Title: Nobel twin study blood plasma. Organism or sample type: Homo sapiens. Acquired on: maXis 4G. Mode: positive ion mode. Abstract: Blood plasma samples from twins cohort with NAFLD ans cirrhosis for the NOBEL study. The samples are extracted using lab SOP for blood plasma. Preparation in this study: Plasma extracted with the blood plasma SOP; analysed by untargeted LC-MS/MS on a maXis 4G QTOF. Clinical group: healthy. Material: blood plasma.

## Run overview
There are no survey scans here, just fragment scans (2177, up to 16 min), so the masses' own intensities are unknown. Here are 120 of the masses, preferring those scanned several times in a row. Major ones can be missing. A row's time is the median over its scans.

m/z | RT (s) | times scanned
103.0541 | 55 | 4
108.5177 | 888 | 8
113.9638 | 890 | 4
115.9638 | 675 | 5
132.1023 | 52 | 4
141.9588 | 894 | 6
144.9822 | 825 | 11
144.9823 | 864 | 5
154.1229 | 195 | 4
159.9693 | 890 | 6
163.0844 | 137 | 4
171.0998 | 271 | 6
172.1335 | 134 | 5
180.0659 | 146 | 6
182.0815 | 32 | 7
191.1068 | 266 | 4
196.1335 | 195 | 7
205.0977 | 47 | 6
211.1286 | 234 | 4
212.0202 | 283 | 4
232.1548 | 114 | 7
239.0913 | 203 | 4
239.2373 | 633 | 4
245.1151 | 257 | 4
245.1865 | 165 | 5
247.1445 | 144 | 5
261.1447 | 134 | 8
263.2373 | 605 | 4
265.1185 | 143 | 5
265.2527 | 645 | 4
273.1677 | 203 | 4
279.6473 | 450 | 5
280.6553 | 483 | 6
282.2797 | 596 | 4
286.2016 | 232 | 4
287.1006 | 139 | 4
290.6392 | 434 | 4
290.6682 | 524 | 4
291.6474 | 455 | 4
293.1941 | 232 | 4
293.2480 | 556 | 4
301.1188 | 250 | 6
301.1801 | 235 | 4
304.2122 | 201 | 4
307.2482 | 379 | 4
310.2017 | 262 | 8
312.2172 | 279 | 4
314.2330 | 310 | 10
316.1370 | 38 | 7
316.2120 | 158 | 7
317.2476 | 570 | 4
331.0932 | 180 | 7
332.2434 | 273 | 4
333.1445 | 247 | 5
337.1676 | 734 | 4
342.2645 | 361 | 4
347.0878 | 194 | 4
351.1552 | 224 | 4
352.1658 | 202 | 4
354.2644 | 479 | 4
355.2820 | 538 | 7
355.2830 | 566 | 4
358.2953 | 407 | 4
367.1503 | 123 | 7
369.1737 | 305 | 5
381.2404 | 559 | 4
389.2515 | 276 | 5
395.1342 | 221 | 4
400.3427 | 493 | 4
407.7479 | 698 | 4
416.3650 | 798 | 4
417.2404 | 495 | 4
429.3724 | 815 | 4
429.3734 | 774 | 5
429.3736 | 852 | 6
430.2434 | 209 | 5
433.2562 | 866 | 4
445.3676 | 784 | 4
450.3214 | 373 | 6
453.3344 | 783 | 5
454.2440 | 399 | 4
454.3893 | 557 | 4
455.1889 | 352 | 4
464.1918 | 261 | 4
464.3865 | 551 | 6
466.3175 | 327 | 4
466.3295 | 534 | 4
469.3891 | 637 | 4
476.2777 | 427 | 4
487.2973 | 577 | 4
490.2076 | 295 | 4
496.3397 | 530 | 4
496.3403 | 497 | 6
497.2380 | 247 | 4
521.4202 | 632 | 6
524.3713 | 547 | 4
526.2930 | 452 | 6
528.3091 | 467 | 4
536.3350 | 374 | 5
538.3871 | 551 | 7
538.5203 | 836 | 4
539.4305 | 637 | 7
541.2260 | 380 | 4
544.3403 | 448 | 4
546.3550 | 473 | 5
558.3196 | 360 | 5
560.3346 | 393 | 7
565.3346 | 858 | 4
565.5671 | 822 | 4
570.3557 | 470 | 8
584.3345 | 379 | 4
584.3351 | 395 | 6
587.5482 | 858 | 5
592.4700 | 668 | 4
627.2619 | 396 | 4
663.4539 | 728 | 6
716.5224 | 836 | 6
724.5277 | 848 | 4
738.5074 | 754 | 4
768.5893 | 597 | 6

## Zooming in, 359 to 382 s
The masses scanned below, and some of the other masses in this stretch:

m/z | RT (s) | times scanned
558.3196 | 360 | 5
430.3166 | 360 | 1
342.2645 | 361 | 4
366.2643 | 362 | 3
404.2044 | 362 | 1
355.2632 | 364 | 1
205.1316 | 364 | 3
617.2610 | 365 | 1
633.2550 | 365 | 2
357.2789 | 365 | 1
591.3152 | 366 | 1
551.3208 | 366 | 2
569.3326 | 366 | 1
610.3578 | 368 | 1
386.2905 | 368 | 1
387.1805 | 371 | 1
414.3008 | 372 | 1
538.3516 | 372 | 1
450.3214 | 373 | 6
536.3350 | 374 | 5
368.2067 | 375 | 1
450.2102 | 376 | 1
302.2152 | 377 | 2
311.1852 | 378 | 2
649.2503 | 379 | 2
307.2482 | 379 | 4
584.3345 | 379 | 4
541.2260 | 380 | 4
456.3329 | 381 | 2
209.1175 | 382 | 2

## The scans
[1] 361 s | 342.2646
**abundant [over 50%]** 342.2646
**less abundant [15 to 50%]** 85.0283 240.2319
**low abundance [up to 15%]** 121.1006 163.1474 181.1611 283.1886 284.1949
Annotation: acylcarnitine; CAR 12:1; C19H35NO4; [M+H]+. Double-bond position and branching are not determined.
Fragment ions:
85.0283: C4H5O2+
121.1006: C9H13+
163.1474: C12H19+ (C7H17NO4 lost)
240.2319: C15H30NO+ (C4H6O3 lost)
342.2646: precursor

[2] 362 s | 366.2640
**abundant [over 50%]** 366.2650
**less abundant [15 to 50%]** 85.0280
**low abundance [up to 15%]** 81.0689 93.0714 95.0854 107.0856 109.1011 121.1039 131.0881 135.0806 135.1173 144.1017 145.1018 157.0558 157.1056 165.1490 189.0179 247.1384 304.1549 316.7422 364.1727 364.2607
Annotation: Tentatively the lipid CAR 14:3 (C21H35NO4, [M+H]+).
Fragment ions:
81.0689: C6H9+
85.0280: C4H5O2+
95.0854: C7H11+
107.0856: C8H11+
109.1011: C8H13+
135.0806: C9H11O+
135.1173: C10H15+
144.1017: C7H14NO2+
145.1018: C11H13+
366.2650: precursor

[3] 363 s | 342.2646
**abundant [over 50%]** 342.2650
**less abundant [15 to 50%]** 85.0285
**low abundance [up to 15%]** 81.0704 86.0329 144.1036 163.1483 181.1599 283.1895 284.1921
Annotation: The ion is C19H36NO4+. Likely class: Fatty Acyls.
Fragment ions:
81.0704: C6H9+
85.0285: C4H5O2+
163.1483: C12H19+ (C7H17NO4 lost)
283.1895: C16H27O4+ (C3H9N lost)
342.2650: precursor

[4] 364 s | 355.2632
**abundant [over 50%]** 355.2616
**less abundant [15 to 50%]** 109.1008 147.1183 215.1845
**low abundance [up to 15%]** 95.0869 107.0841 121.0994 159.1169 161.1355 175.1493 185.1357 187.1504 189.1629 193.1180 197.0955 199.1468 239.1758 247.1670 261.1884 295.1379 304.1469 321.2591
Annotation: The ion is C24H35O2+.

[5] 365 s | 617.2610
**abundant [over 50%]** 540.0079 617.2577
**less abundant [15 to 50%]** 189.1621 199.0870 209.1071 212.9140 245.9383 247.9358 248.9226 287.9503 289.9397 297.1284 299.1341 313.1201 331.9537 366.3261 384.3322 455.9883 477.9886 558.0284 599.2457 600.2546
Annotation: Best ion formula, uncertain: C33H37N4O8+. A better scan would help confirm this. Much of the strong signal is not assigned to this ion.

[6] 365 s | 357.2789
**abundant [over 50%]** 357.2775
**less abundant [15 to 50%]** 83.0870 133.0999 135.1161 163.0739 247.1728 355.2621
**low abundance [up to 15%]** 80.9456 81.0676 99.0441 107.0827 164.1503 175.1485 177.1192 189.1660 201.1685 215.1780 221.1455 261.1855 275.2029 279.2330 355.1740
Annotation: The ion is C24H37O2+.

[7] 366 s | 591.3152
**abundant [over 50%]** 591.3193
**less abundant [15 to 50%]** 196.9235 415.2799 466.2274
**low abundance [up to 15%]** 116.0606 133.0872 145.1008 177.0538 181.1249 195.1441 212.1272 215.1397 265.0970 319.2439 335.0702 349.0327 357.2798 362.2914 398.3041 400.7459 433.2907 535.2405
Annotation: By mass alone: 145.1008 C11H13+.

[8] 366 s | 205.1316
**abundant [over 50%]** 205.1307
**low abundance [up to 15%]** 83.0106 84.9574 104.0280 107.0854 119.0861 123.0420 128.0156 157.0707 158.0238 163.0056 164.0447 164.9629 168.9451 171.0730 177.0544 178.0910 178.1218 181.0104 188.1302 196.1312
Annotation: Best ion formula, uncertain: C10H18N2NaO+. This ion alone may not settle the call.

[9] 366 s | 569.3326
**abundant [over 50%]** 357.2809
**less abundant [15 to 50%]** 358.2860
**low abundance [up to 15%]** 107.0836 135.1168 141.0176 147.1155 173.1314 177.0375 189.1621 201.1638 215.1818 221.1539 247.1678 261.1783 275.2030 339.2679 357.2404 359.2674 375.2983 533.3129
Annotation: The ion is C30H49O10+. A better scan would help confirm this.

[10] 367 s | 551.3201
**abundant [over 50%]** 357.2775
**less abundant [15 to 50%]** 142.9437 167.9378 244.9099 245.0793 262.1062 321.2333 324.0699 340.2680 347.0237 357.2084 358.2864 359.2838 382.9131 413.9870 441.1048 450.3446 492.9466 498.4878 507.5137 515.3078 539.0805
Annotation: The ion is C30H47O9+. A better scan would help confirm this. Much of the strong signal is not assigned to this ion.

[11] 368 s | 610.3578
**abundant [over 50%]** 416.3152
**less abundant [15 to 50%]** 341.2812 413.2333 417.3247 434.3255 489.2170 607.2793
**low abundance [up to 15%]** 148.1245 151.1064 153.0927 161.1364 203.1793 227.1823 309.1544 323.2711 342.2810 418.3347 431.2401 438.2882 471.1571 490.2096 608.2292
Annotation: C32H52NO10+; most likely C32H51NO10 as [M+H]+. No structure assigned. A better scan would help confirm this.
Ranked candidates for C32H51NO10 [M+H]+:
CC(CCC(=O)NCC(=O)O)C1CCC2C3CCC4CC(OC5OC(C(=O)O)C(O)C(O)C5O)CCC4(C)C3CCC12C (0.31)
other (0.69)
Fragment ions:
148.1245: C11H16+•
203.1793: C15H23+
309.1544: C13H25O8+
416.3152: C26H42NO3+ (C6H10O7 lost)
417.3247: C26H43NO3+•
434.3255: C26H44NO4+ (C6H8O6 lost)

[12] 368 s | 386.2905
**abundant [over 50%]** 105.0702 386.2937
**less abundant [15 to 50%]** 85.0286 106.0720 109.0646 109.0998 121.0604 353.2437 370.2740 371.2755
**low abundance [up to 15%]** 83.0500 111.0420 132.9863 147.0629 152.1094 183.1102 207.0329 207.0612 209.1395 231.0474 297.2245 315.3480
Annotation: By mass alone: 109.0646 C7H9O+, 105.0702 C8H9+, 85.0286 C4H5O2+.

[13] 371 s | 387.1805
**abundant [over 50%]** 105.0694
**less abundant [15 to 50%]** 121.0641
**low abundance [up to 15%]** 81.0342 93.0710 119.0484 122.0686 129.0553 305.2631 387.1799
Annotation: The ion is C22H27O6+. A better scan would help confirm this.
Fragment ions:
81.0342: C5H5O+
105.0694: C8H9+
119.0484: C8H7O+
121.0641: C8H9O+
129.0553: C6H9O3+
387.1799: precursor

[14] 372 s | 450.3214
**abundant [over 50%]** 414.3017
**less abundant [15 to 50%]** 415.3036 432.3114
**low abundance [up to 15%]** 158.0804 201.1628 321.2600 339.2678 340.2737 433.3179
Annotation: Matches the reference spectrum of Glycoursodeoxycholic acid. Formula C26H43NO5, ion [M+H]+, structure CC(CCC(=O)NCC(=O)O)C1CCC2C3C(O)CC4CC(O)CCC4(C)C3CCC12C. Ambiguous: Glycohyodeoxycholic acid (CC(CCC(=O)NCC(=O)O)C1CCC2C3CC(O)C4CC(O)CCC4(C)C3CCC12C) fits too. Class: Steroids and steroid derivatives.
Fragment ions:
158.0804: C7H12NO3+
201.1628: C15H21+
339.2678: C24H35O+
414.3017: C26H40NO3+ (2 H2O lost)
432.3114: C26H42NO4+ (H2O lost)

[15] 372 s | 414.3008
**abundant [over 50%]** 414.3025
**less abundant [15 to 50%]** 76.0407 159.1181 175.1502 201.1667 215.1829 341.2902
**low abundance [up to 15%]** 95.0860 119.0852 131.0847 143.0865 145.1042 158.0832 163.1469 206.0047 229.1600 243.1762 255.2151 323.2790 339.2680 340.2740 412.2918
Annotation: The ion is C26H40NO3+. Possibly formed in the source.

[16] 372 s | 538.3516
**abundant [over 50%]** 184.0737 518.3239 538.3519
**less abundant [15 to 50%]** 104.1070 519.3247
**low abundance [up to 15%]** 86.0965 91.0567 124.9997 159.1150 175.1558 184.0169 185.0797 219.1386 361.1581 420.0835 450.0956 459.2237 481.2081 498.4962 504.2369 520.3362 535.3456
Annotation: C26H53NO8P+; most likely C26H52NO8P as [M+H]+. No structure assigned. Likely class: Glycerophospholipids.
Fragment ions:
86.0965: C5H12N+
104.1070: C5H14NO+
124.9997: C2H6O4P+
184.0737: C5H15NO4P+
219.1386: C14H19O2+
538.3519: precursor

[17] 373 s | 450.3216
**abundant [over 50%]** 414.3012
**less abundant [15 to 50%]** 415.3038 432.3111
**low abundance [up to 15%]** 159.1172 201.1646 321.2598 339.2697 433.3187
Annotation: Neutral formula C26H43NO5 ([M+H]+); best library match Glycoursodeoxycholic acid, SMILES CC(CCC(=O)NCC(=O)O)C1CCC2C3C(O)CC4CC(O)CCC4(C)C3CCC12C. Belongs to Lipids and lipid-like molecules / Steroids and steroid derivatives.
Fragment ions:
201.1646: C15H21+
414.3012: C26H40NO3+ (2 H2O lost)
432.3111: C26H42NO4+ (H2O lost)

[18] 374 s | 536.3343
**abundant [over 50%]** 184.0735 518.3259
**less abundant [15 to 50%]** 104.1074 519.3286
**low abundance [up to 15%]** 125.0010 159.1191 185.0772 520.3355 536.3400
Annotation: C26H51NO8P+; most likely C26H50NO8P as [M+H]+. No structure assigned. Likely class: Glycerophospholipids.
Fragment ions:
104.1074: C5H14NO+
184.0735: C5H15NO4P+
518.3259: C26H49NO7P+ (H2O lost)
536.3400: precursor

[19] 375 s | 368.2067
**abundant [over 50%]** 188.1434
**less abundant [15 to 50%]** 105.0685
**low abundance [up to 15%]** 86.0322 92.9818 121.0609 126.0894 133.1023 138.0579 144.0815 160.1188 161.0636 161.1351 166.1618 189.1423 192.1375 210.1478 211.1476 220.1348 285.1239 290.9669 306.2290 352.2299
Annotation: Best ion formula, uncertain: C19H30NO6+.
Fragment ions:
144.0815: C10H10N+
188.1434: C13H18N+ (C6H12O6 lost)
192.1375: C12H18NO+ (C7H12O5 lost)
211.1476: C16H19+

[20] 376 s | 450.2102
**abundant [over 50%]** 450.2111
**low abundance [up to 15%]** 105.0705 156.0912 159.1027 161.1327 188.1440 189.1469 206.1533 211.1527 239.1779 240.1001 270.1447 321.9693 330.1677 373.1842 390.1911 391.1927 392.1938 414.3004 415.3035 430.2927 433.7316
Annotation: By mass alone: 161.1327 C12H17+, 105.0705 C8H9+.

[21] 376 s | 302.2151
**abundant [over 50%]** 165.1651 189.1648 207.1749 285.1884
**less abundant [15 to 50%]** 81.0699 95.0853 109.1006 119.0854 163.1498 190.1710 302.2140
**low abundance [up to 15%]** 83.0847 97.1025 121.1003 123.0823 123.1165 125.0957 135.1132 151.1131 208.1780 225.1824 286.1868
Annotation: The ion is C16H32NO2S+.
Fragment ions:
81.0699: C6H9+
83.0847: C6H11+
95.0853: C7H11+
109.1006: C8H13+ (C8H19NO2S lost)
119.0854: C9H11+
121.1003: C9H13+
123.1165: C9H15+ (C7H17NO2S lost)
125.0957: C8H13O+ (C8H19NOS lost)
189.1648: C14H21+
207.1749: C14H23O+
285.1884: C16H29O2S+ (NH3 lost)
302.2140: precursor

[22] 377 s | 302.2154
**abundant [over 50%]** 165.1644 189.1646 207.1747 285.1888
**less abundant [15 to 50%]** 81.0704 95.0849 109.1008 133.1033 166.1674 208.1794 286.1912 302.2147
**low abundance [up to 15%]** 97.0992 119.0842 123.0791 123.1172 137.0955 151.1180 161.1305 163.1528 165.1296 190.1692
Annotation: The ion is C16H32NO2S+.
Fragment ions:
81.0704: C6H9+
95.0849: C7H11+
109.1008: C8H13+ (C8H19NO2S lost)
123.1172: C9H15+ (C7H17NO2S lost)
137.0955: C9H13O+
165.1644: C12H21+ (C4H11NO2S lost)
189.1646: C14H21+
207.1747: C14H23O+
285.1888: C16H29O2S+ (NH3 lost)
302.2147: precursor

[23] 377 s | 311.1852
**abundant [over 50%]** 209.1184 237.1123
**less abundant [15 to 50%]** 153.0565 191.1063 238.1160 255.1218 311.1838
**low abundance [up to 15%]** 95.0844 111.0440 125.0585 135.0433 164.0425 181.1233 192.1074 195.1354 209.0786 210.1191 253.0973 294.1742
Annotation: C17H27O5+; most likely C17H26O5 as [M+H]+. No structure assigned. A better scan would help confirm this.
Fragment ions:
111.0440: C6H7O2+
135.0433: C8H7O2+ (C9H20O3 lost)
181.1233: C11H17O2+ (C6H10O3 lost)
191.1063: C12H15O2+ (C5H12O3 lost)
237.1123: C13H17O4+ (C4H10O lost)
255.1218: C13H19O5+ (C4H8 lost)
311.1838: precursor

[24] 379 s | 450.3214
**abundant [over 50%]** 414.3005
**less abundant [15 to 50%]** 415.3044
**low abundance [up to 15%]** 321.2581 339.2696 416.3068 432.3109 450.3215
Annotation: [M+H]+ of Glycoursodeoxycholic acid (C26H43NO5); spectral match. CC(CCC(=O)NCC(=O)O)C1CCC2C3C(O)CC4CC(O)CCC4(C)C3CCC12C Ambiguous: Glycohyodeoxycholic acid (CC(CCC(=O)NCC(=O)O)C1CCC2C3CC(O)C4CC(O)CCC4(C)C3CCC12C) fits too. Class: Lipids and lipid-like molecules / Steroids and steroid derivatives.
Fragment ions:
321.2581: C24H33+
414.3005: C26H40NO3+ (2 H2O lost)
432.3109: C26H42NO4+ (H2O lost)
450.3215: precursor

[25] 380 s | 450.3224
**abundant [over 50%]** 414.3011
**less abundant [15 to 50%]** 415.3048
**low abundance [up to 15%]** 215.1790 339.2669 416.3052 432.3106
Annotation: Level 2: Glycoursodeoxycholic acid | C26H43NO5 | [M+H]+ | CC(CCC(=O)NCC(=O)O)C1CCC2C3C(O)CC4CC(O)CCC4(C)C3CCC12C The spectrum does not separate it from Glycohyodeoxycholic acid (CC(CCC(=O)NCC(=O)O)C1CCC2C3CC(O)C4CC(O)CCC4(C)C3CCC12C). Belongs to Lipids and lipid-like molecules / Steroids and steroid derivatives.
Fragment ions:
215.1790: C16H23+
414.3011: C26H40NO3+ (2 H2O lost)
432.3106: C26H42NO4+ (H2O lost)

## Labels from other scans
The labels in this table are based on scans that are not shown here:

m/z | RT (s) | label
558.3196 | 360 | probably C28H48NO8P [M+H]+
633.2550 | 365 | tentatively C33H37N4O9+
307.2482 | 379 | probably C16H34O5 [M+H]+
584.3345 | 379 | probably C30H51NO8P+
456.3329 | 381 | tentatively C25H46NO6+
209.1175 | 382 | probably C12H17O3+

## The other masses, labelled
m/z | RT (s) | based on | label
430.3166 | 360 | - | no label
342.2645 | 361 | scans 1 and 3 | CAR 12:1, C19H35NO4 [M+H]+
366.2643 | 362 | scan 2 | tentatively CAR 14:3, C21H35NO4 [M+H]+
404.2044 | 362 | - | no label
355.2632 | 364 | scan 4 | probably C24H35O2+
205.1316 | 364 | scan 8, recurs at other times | tentatively C10H18N2NaO+ (perhaps background, or a peak's tail)
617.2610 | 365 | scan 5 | tentatively C33H37N4O8+ (the spectrum may be mixed)
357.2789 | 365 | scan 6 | probably C24H37O2+
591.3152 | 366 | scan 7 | no label
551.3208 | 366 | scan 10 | probably C30H47O9+ (the spectrum may be mixed)
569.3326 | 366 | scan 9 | probably C30H49O10+
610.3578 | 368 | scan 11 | probably C32H51NO10 [M+H]+
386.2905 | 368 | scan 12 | no label
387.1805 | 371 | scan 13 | probably C22H27O6+
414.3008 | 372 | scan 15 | probably C26H40NO3+
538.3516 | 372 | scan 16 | probably C26H52NO8P [M+H]+
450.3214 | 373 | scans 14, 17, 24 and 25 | putatively Glycoursodeoxycholic acid or an isomer, C26H43NO5 [M+H]+
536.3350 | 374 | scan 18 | probably C26H50NO8P [M+H]+
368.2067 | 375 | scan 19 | tentatively C19H30NO6+
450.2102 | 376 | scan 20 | no label
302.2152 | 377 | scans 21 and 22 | C16H32NO2S+
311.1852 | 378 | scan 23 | probably C17H26O5 [M+H]+
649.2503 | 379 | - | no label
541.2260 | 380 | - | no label